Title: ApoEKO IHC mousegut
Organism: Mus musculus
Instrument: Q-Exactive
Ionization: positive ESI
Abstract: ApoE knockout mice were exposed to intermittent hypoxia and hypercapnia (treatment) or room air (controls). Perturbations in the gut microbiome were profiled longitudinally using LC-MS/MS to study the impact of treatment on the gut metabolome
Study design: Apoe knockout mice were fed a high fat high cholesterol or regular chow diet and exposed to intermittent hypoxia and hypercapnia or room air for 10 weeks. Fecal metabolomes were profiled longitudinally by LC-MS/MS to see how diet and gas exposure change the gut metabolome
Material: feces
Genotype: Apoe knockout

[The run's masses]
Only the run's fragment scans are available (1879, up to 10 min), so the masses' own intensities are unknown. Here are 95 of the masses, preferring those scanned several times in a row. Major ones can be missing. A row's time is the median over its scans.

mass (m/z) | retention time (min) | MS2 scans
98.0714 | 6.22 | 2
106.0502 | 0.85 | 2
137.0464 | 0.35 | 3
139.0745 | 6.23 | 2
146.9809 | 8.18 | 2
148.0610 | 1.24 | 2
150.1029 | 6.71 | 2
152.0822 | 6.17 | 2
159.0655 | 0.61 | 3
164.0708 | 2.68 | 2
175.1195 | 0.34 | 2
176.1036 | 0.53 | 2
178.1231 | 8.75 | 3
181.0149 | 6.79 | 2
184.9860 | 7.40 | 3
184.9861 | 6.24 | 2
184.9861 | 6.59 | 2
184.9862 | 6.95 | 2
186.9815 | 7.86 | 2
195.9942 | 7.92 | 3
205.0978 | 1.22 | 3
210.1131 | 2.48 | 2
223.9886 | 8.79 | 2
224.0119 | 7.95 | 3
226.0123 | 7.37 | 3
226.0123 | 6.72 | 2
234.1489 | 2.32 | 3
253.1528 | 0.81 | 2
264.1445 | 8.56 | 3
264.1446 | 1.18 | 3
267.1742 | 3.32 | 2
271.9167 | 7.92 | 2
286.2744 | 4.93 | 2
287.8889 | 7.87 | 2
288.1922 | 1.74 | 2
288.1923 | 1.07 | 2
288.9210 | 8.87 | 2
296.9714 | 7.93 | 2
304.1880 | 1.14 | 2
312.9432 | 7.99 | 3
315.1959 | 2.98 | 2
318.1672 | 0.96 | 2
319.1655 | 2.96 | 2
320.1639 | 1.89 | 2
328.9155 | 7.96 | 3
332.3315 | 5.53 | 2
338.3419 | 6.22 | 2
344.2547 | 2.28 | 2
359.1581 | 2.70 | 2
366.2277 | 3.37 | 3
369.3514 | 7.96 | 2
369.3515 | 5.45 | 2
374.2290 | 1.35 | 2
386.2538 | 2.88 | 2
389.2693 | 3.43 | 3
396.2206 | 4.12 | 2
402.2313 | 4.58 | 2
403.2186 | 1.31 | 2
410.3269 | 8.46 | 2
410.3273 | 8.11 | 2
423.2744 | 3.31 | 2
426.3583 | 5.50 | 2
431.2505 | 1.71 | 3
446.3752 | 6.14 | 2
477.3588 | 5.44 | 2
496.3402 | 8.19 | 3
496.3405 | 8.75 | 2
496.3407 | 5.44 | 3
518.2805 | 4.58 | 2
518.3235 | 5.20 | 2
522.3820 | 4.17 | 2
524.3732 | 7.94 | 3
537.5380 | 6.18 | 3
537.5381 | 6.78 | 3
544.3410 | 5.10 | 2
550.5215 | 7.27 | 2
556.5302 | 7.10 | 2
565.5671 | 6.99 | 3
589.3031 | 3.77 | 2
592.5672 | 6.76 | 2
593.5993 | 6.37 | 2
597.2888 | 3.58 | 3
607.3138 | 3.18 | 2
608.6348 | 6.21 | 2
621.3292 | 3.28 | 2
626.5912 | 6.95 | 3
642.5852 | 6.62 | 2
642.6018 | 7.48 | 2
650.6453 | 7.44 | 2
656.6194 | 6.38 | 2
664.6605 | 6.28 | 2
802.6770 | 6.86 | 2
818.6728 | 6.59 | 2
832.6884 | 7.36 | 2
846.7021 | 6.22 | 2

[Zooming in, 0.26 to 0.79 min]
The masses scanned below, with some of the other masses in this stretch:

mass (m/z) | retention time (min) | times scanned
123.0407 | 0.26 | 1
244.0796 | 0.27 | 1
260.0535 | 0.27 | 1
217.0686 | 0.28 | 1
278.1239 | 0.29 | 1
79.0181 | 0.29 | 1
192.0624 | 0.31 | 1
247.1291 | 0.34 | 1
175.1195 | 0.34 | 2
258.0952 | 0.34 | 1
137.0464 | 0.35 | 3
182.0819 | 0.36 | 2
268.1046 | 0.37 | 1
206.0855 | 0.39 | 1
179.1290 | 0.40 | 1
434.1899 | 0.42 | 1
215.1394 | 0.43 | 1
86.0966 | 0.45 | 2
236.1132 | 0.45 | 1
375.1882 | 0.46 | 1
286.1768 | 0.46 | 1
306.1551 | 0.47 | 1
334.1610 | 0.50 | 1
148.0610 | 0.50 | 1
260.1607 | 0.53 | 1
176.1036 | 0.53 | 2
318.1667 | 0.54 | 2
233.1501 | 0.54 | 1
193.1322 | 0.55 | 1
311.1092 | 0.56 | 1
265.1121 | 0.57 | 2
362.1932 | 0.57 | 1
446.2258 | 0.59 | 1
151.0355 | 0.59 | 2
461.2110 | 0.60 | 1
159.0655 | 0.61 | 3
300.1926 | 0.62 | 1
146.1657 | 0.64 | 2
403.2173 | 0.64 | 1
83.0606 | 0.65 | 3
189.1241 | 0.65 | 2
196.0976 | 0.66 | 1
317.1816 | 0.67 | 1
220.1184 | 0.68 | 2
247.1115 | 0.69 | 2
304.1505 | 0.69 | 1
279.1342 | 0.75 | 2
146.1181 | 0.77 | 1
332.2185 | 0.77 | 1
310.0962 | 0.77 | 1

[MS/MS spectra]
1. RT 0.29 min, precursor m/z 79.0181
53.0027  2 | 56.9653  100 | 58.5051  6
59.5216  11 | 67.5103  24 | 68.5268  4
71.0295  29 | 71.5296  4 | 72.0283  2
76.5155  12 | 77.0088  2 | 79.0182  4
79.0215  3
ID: Best ion formula, uncertain: C5H3O+. Possibly formed in the source. Some main peaks are unassigned, so the spectrum may be mixed.

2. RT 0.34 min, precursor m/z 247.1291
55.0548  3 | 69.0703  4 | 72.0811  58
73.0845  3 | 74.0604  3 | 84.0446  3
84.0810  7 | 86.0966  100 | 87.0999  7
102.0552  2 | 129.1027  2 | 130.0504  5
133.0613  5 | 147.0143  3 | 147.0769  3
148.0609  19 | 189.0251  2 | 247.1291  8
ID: Likely Val-Glu, CC(C)C(N)C(=O)NC(CCC(=O)O)C(=O)O or a close isomer (C10H18N2O5, [M+H]+). Class: Carboxylic acids and derivatives.
Peak assignments: 69.0703 C5H9+ loss of C5H10N2O5; 72.0811 C4H10N+ loss of C6H9NO5; 84.0810 C5H10N+ loss of C5H9NO5; 86.0966 C5H12N+ loss of C5H7NO5; 130.0504 C5H8NO3+ loss of C5H11NO2; 133.0613 C4H9N2O3+ loss of C6H10O2; 148.0609 C5H10NO4+ loss of C5H9NO; 247.1291 C10H19N2O5+ (precursor)

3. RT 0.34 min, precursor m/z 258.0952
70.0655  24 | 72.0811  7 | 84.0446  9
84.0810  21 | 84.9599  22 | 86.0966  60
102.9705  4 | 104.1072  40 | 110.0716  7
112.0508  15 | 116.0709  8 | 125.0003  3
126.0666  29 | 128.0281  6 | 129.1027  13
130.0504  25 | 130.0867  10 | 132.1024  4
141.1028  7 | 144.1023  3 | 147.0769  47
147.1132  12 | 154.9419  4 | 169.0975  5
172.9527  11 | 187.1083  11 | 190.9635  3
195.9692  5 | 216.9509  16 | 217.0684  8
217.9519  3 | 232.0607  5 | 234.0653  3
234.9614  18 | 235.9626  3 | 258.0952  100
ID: Best ion formula, uncertain: C9H17NNaO6+. Another ion of the same compound would help confirm this.
Peak assignments: 70.0655 C4H8N+ loss of C5H9NaO6; 72.0811 C4H10N+ loss of C5H7NaO6; 84.0446 C4H6NO+ loss of C5H11NaO5; 84.0810 C5H10N+ loss of C4H7NaO6; 86.0966 C5H12N+ loss of C4H5NaO6; 104.1072 C5H14NO+ loss of C4H3NaO5; 116.0709 C5H10NO2+ loss of C4H7NaO4; 130.0504 C5H8NO3+ loss of C4H9NaO3; 130.0867 C6H12NO2+ loss of C3H5NaO4; 132.1024 C6H14NO2+ loss of C3H3NaO4; 144.1023 C7H14NO2+ loss of C2H3NaO4; 217.0684 C7H14NaO6+ loss of C2H3N; 258.0952 C9H17NNaO6+ (precursor)

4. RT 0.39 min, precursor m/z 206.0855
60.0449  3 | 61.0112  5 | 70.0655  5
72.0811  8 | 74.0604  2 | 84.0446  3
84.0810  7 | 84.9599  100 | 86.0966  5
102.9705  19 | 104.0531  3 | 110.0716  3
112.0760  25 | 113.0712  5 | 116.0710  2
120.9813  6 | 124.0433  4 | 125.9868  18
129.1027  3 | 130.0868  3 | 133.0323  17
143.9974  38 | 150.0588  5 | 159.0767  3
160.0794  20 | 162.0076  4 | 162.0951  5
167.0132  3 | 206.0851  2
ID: Best ion formula, uncertain: C8H16NO3S+. Some main peaks are unassigned, so the spectrum may be mixed.

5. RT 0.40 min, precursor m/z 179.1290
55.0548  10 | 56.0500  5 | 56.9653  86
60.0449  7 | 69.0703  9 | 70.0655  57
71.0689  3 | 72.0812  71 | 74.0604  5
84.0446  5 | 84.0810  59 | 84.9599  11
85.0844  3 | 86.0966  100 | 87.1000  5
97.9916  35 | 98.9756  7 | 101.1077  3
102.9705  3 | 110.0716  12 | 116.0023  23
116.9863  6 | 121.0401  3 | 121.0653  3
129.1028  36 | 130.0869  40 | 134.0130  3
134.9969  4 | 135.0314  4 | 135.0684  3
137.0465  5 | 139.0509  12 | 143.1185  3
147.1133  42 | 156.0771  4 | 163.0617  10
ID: By mass alone: 110.0716 C5H8N3+, 84.0810 C5H10N+, 72.0812 C4H10N+, 70.0655 C4H8N+. Commonly read as 84.0810 (lysine or pipecolate immonium), 70.0655 (proline immonium), though other structures fit. No formula scored well. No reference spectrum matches.

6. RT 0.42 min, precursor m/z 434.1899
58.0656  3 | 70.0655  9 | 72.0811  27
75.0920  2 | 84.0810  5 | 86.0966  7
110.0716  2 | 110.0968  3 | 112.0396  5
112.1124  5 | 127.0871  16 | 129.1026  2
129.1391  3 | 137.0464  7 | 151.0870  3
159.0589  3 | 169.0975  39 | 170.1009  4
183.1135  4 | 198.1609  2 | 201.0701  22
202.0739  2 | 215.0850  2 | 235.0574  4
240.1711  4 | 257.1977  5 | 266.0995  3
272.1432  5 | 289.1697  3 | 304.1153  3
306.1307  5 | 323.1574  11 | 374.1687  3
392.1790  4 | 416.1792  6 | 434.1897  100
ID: Likely formula C17H31N5O4S2 ([M+H]+, ion C17H32N5O4S2+). Class: Carboxylic acids and derivatives.
Peak assignments: 58.0656 C3H8N+; 70.0655 C4H8N+; 72.0811 C4H10N+; 75.0920 C3H11N2+; 84.0810 C5H10N+; 86.0966 C5H12N+; 110.0716 C5H8N3+; 110.0968 C7H12N+; 112.0396 C5H6NO2+; 112.1124 C7H14N+; 127.0871 C6H11N2O+; 129.1026 C6H13N2O+; 129.1391 C7H17N2+; 151.0870 C8H11N2O+; 159.0589 C6H11N2OS+; 169.0975 C8H13N2O2+; 183.1135 C9H15N2O2+; 198.1609 C10H20N3O+; 215.0850 C9H15N2O2S+; 240.1711 C12H22N3O2+ loss of C5H10N2O2S2; 257.1977 C12H25N4O2+ loss of C5H7NO2S2; 266.0995 C9H20N3O2S2+ loss of C8H12N2O2; 272.1432 C12H22N3O2S+ loss of C5H10N2O2S; 289.1697 C12H25N4O2S+ loss of C5H7NO2S; 304.1153 C12H22N3O2S2+ loss of C5H10N2O2; 306.1307 C12H24N3O2S2+ loss of C5H8N2O2; 323.1574 C12H27N4O2S2+ loss of C5H5NO2; 374.1687 C15H28N5O2S2+ loss of C2H4O2; 392.1790 C15H30N5O3S2+ loss of C2H2O; 416.1792 C17H30N5O3S2+ loss of H2O; 434.1897 C17H32N5O4S2+ (precursor)

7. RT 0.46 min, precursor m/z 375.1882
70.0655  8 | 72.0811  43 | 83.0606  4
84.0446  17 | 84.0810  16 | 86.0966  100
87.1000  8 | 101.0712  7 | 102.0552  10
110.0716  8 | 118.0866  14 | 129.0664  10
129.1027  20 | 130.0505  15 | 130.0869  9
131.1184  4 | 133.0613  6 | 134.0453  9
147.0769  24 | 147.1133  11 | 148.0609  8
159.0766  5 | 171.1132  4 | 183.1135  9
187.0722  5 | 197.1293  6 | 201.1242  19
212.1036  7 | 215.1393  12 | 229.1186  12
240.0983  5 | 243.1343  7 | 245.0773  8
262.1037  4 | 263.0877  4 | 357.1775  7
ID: [M+H]+ of C15H26N4O7; a weak lead is Leu-Asp-Gln, CC(C)CC(N)C(=O)NC(CC(=O)O)C(=O)NC(CCC(N)=O)C(=O)O or something close to it. Class: Polypeptides.
Possible structures for C15H26N4O7 [M+H]+ (probability): Leu-Asp-Gln, CC(C)CC(N)C(=O)NC(CC(=O)O)C(=O)NC(CCC(N)=O)C(=O)O: 16%; none of these: 84%
Peak assignments: 70.0655 C4H8N+; 72.0811 C4H10N+; 83.0606 C4H7N2+; 84.0446 C4H6NO+; 84.0810 C5H10N+; 86.0966 C5H12N+; 101.0712 C4H9N2O+; 102.0552 C4H8NO2+; 110.0716 C5H8N3+; 118.0866 C5H12NO2+; 129.0664 C5H9N2O2+; 129.1027 C6H13N2O+; 130.0505 C5H8NO3+; 130.0869 C6H12NO2+; 131.1184 C6H15N2O+; 133.0613 C4H9N2O3+; 134.0453 C4H8NO4+; 147.0769 C5H11N2O3+; 147.1133 C6H15N2O2+; 148.0609 C5H10NO4+; 159.0766 C6H11N2O3+; 171.1132 C8H15N2O2+; 183.1135 C9H15N2O2+ loss of C6H12N2O5; 187.0722 C7H11N2O4+ loss of C8H16N2O3; 197.1293 C10H17N2O2+ loss of C5H10N2O5; 201.1242 C9H17N2O3+ loss of C6H10N2O4; 212.1036 C9H14N3O3+ loss of C6H13NO4; 215.1393 C10H19N2O3+ loss of C5H8N2O4; 229.1186 C10H17N2O4+ loss of C5H10N2O3; 240.0983 C10H14N3O4+ loss of C5H13NO3; 243.1343 C11H19N2O4+ loss of C4H8N2O3; 245.0773 C9H13N2O6+ loss of C6H14N2O; 262.1037 C9H16N3O6+ loss of C6H11NO; 263.0877 C9H15N2O7+ loss of C6H12N2; 357.1775 C15H25N4O6+ loss of H2O

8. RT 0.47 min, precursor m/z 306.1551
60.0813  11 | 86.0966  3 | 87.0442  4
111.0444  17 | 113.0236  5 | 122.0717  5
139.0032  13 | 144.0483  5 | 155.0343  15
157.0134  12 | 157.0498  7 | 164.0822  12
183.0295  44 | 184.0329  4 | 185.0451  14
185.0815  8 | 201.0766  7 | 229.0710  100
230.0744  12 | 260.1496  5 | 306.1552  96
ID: Best ion formula, uncertain: C13H24NO7+.
Peak assignments: 60.0813 C3H10N+; 111.0444 C6H7O2+ loss of C7H17NO5; 113.0236 C5H5O3+ loss of C8H19NO4; 155.0343 C7H7O4+; 157.0134 C6H5O5+; 157.0498 C7H9O4+ loss of C6H15NO3; 185.0815 C9H13O4+ loss of C4H11NO3; 201.0766 C9H13O5+ loss of C4H11NO2; 229.0710 C10H13O6+; 260.1496 C12H22NO5+ loss of CH2O2; 306.1552 C13H24NO7+ (precursor)

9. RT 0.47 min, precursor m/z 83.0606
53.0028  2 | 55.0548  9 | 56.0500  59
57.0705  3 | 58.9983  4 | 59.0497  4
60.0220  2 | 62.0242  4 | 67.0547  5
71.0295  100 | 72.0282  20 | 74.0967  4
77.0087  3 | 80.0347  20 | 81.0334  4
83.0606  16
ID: Composition C4H7N2+; not identified further. This scan alone may not settle the call. Some main peaks are unassigned, so the spectrum may be mixed.

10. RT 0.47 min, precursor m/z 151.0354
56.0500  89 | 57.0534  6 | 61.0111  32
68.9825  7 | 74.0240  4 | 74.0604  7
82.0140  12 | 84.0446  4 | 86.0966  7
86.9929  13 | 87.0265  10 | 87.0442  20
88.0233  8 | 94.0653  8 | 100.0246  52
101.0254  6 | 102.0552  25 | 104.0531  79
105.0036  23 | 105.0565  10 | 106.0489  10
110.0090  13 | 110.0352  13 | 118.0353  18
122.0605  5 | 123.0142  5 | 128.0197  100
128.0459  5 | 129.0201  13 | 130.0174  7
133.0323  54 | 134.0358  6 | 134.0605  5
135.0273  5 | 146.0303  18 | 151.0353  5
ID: By mass alone: 87.0442 C4H7O2+. No formula scored well. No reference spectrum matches.

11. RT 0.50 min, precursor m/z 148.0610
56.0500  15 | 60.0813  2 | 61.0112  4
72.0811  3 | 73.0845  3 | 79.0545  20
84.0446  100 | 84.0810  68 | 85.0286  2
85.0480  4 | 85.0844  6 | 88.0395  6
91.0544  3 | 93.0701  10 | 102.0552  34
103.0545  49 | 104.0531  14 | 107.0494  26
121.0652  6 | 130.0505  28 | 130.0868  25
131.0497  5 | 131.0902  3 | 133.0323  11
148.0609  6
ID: glutamic acid, NC(CCC(=O)O)C(=O)O; C5H9NO4, [M+H]+. No standard was run.

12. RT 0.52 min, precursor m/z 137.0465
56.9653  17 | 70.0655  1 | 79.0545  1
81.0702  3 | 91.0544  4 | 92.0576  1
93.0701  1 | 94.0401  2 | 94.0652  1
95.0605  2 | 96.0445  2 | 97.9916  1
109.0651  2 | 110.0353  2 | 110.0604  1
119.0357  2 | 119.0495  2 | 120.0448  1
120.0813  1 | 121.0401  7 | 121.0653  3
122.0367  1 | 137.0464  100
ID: Best ion formula, uncertain: C5H5N4O+.

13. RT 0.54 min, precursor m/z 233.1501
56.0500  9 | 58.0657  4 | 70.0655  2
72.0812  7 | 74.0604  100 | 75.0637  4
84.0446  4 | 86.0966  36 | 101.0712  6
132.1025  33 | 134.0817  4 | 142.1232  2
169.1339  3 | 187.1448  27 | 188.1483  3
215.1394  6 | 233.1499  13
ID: Likely formula C10H20N2O4 ([M+H]+, ion C10H21N2O4+). Class: Carboxylic acids and derivatives.
Peak assignments: 56.0500 C3H6N+ loss of C7H15NO4; 58.0657 C3H8N+ loss of C7H13NO4; 72.0812 C4H10N+ loss of C6H11NO4; 74.0604 C3H8NO+ loss of C7H13NO3; 86.0966 C5H12N+ loss of C5H9NO4; 101.0712 C4H9N2O+ loss of C6H12O3; 132.1025 C6H14NO2+ loss of C4H7NO2; 134.0817 C5H12NO3+ loss of C5H9NO; 187.1448 C9H19N2O2+ loss of CH2O2; 215.1394 C10H19N2O3+ loss of H2O; 233.1499 C10H21N2O4+ (precursor)

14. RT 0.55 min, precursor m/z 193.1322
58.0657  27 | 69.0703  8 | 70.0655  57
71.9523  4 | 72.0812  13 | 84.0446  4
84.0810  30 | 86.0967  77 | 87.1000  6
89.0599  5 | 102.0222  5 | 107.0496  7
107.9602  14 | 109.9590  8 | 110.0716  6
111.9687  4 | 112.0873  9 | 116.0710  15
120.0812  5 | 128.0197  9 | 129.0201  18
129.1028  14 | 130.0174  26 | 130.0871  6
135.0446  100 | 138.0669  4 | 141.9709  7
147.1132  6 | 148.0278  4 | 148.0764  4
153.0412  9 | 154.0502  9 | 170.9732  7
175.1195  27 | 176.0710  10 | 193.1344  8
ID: Best ion formula, uncertain: C11H17N2O+.
Peak assignments: 58.0657 C3H8N+ loss of C8H9NO; 69.0703 C5H9+ loss of C6H8N2O; 70.0655 C4H8N+ loss of C7H9NO; 72.0812 C4H10N+ loss of C7H7NO; 84.0446 C4H6NO+ loss of C7H11N; 84.0810 C5H10N+ loss of C6H7NO; 86.0967 C5H12N+ loss of C6H5NO; 107.0496 C7H7O+ loss of C4H10N2; 120.0812 C8H10N+ loss of C3H7NO; 129.1028 C6H13N2O+ loss of C5H4; 193.1344 C11H17N2O+ (precursor)

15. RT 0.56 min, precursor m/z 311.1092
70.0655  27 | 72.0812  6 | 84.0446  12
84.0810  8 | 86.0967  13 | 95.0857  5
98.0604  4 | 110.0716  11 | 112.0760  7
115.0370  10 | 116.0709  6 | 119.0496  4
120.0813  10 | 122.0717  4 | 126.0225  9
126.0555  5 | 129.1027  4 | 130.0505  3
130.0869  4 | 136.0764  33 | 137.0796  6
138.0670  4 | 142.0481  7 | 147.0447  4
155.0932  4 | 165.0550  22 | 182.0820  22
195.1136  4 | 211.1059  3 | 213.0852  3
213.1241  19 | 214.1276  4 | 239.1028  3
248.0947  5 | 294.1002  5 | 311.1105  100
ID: By mass alone: 155.0932 C6H11N4O+, 130.0505 C5H8NO3+, 122.0717 C6H8N3+, 116.0709 C5H10NO2+, 110.0716 C5H8N3+, 98.0604 C5H8NO+, 95.0857 C7H11+, 86.0967 C5H12N+, 84.0810 C5H10N+, 84.0446 C4H6NO+, 72.0812 C4H10N+, 70.0655 C4H8N+. Commonly read as 110.0716 (histidine immonium), 86.0967 (leucine or isoleucine immonium), 84.0810 (lysine or pipecolate immonium), though other structures fit. No formula scored well. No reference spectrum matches.

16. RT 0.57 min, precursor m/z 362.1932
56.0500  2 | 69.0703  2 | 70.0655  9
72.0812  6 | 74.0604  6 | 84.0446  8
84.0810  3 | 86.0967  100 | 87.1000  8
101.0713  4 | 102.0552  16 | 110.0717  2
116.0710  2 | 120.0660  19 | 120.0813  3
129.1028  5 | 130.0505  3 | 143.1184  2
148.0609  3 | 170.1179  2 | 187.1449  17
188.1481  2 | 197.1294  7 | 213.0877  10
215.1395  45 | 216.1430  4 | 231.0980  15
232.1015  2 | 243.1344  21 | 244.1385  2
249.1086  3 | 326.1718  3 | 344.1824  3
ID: Likely formula C15H27N3O7 ([M+H]+, ion C15H28N3O7+). Class: Polypeptides.
Possible structures for C15H27N3O7 [M+H]+ (probability): Leu-Glu-Thr, CC(C)CC(N)C(=O)NC(CCC(=O)O)C(=O)NC(C(=O)O)C(C)O: 9%; Ile-Glu-Thr, CCC(C)C(N)C(=O)NC(CCC(=O)O)C(=O)NC(C(=O)O)C(C)O: 5%; Leu-Thr-Glu, CC(C)CC(N)C(=O)NC(C(=O)NC(CCC(=O)O)C(=O)O)C(C)O: 4%; none of these: 82%
Peak assignments: 70.0655 C4H8N+; 72.0812 C4H10N+; 74.0604 C3H8NO+; 84.0446 C4H6NO+; 86.0967 C5H12N+; 102.0552 C4H8NO2+; 120.0660 C4H10NO3+; 129.1028 C6H13N2O+; 187.1449 C9H19N2O2+ loss of C6H9NO5; 197.1294 C10H17N2O2+ loss of C5H11NO5; 213.0877 C9H13N2O4+ loss of C6H15NO3; 215.1395 C10H19N2O3+ loss of C5H9NO4; 231.0980 C9H15N2O5+ loss of C6H13NO2; 243.1344 C11H19N2O4+ loss of C4H9NO3

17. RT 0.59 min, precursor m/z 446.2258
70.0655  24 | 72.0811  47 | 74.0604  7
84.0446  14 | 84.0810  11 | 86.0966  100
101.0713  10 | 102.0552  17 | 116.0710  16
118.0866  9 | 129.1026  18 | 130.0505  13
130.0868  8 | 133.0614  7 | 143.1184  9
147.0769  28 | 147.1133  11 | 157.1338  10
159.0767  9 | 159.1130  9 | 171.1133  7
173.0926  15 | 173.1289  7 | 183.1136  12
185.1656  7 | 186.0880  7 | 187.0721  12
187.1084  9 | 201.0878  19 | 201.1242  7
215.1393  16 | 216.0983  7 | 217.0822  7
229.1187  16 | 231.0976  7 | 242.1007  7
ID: Likely formula C18H31N5O8 ([M+H]+, ion C18H32N5O8+).
Peak assignments: 70.0655 C4H8N+; 72.0811 C4H10N+; 74.0604 C3H8NO+; 84.0446 C4H6NO+; 84.0810 C5H10N+; 86.0966 C5H12N+; 101.0713 C4H9N2O+; 102.0552 C4H8NO2+; 116.0710 C5H10NO2+; 118.0866 C5H12NO2+; 129.1026 C6H13N2O+; 130.0505 C5H8NO3+; 130.0868 C6H12NO2+; 133.0614 C4H9N2O3+; 143.1184 C7H15N2O+; 147.0769 C5H11N2O3+; 147.1133 C6H15N2O2+; 157.1338 C8H17N2O+; 159.0767 C6H11N2O3+; 159.1130 C7H15N2O2+; 171.1133 C8H15N2O2+; 173.0926 C7H13N2O3+; 173.1289 C8H17N2O2+; 183.1136 C9H15N2O2+; 185.1656 C10H21N2O+; 186.0880 C7H12N3O3+; 187.0721 C7H11N2O4+; 187.1084 C8H15N2O3+; 201.0878 C8H13N2O4+; 201.1242 C9H17N2O3+; 215.1393 C10H19N2O3+; 216.0983 C8H14N3O4+; 217.0822 C8H13N2O5+; 229.1187 C10H17N2O4+; 231.0976 C9H15N2O5+

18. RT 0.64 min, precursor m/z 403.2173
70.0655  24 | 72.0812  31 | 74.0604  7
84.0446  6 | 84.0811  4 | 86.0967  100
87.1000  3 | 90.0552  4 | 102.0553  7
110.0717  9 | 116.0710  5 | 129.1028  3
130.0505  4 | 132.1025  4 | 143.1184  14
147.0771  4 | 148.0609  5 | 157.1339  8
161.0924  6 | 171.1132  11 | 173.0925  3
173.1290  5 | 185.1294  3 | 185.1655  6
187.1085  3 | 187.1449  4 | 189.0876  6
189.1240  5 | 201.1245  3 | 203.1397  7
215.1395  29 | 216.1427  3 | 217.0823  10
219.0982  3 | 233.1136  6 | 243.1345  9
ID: By mass alone: 171.1132 C8H15N2O2+, 161.0924 C6H13N2O3+, 157.1339 C8H17N2O+, 143.1184 C7H15N2O+, 116.0710 C5H10NO2+, 110.0717 C5H8N3+, 102.0553 C4H8NO2+, 86.0967 C5H12N+, 84.0446 C4H6NO+, 74.0604 C3H8NO+, 72.0812 C4H10N+, 70.0655 C4H8N+. Commonly read as 86.0967 (leucine or isoleucine immonium), 70.0655 (proline immonium), though other structures fit. No formula scored well. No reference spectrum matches.

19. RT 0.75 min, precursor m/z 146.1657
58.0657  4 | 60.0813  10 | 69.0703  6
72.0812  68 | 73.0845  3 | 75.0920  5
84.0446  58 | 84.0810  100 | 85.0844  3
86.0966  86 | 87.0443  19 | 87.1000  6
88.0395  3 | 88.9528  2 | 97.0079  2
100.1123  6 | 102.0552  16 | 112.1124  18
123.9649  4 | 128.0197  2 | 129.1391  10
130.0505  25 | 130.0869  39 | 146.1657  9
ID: [M+H]+ of C7H19N3, probably spermidine, NCCCCNCCCN. Some main peaks are unassigned, so the spectrum may be mixed.

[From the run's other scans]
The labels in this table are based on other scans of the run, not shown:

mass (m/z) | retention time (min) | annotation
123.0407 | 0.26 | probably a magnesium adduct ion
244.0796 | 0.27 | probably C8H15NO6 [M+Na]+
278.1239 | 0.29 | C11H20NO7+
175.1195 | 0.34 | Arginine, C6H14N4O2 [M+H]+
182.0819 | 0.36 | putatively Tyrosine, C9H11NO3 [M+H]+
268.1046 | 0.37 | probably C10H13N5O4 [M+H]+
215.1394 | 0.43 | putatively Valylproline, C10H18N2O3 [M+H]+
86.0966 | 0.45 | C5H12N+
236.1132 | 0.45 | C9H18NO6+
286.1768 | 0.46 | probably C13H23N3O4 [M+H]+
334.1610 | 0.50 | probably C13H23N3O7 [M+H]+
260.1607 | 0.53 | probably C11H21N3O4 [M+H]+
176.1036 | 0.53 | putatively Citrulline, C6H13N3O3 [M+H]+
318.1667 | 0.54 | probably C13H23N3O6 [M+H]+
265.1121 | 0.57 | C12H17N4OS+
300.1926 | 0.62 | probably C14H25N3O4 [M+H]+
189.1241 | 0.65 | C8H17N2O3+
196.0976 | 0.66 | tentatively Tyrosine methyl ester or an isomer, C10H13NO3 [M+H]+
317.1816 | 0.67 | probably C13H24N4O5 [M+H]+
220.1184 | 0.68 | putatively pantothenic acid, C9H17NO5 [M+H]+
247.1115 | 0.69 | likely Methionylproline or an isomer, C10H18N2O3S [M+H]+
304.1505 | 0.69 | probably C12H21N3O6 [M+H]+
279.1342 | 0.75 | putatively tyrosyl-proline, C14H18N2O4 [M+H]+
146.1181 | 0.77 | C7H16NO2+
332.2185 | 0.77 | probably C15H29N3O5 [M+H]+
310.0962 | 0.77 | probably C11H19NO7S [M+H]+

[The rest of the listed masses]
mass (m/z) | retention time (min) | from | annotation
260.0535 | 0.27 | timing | probably [M+K]+ of the molecule that gives 244.0796 (C8H15NO6)
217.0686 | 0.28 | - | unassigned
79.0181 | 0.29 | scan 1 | tentatively C5H3O+ (the spectrum may be mixed)
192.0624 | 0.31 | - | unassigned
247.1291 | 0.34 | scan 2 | likely Val-Glu or an isomer, C10H18N2O5 [M+H]+
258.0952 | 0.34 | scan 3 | tentatively C9H17NNaO6+
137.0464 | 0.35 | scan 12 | tentatively C5H5N4O+
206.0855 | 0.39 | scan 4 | tentatively C8H16NO3S+ (the spectrum may be mixed)
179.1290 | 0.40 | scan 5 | unassigned
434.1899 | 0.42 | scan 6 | probably C17H31N5O4S2 [M+H]+
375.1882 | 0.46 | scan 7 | tentatively Leu-Asp-Gln or an isomer, C15H26N4O7 [M+H]+
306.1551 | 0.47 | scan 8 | tentatively C13H24NO7+
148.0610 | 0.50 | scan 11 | likely glutamic acid, C5H9NO4 [M+H]+
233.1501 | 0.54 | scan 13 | probably C10H20N2O4 [M+H]+
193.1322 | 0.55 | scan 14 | tentatively C11H17N2O+
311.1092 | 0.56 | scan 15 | unassigned
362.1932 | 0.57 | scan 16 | probably C15H27N3O7 [M+H]+
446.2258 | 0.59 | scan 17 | probably C18H31N5O8 [M+H]+
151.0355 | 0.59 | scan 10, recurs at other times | unassigned (perhaps background, or a peak's tail)
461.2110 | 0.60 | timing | probably [2M+Na]+ of the molecule that gives 220.1184 (putatively pantothenic acid)
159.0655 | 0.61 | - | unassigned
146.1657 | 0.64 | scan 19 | likely spermidine, C7H19N3 [M+H]+ (the spectrum may be mixed)
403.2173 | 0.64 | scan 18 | unassigned
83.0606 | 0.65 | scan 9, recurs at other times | probably C4H7N2+ (the spectrum may be mixed) (perhaps background, or a peak's tail)

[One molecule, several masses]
- At 0.27 min, 2 masses probably come from one molecule, C8H15NO6: 244.0796 [M+Na]+ and 260.0535 [M+K]+.
- At 0.68 min, 2 masses probably come from one molecule, putatively pantothenic acid (C9H17NO5): 220.1184 [M+H]+ and 461.2110 [2M+Na]+.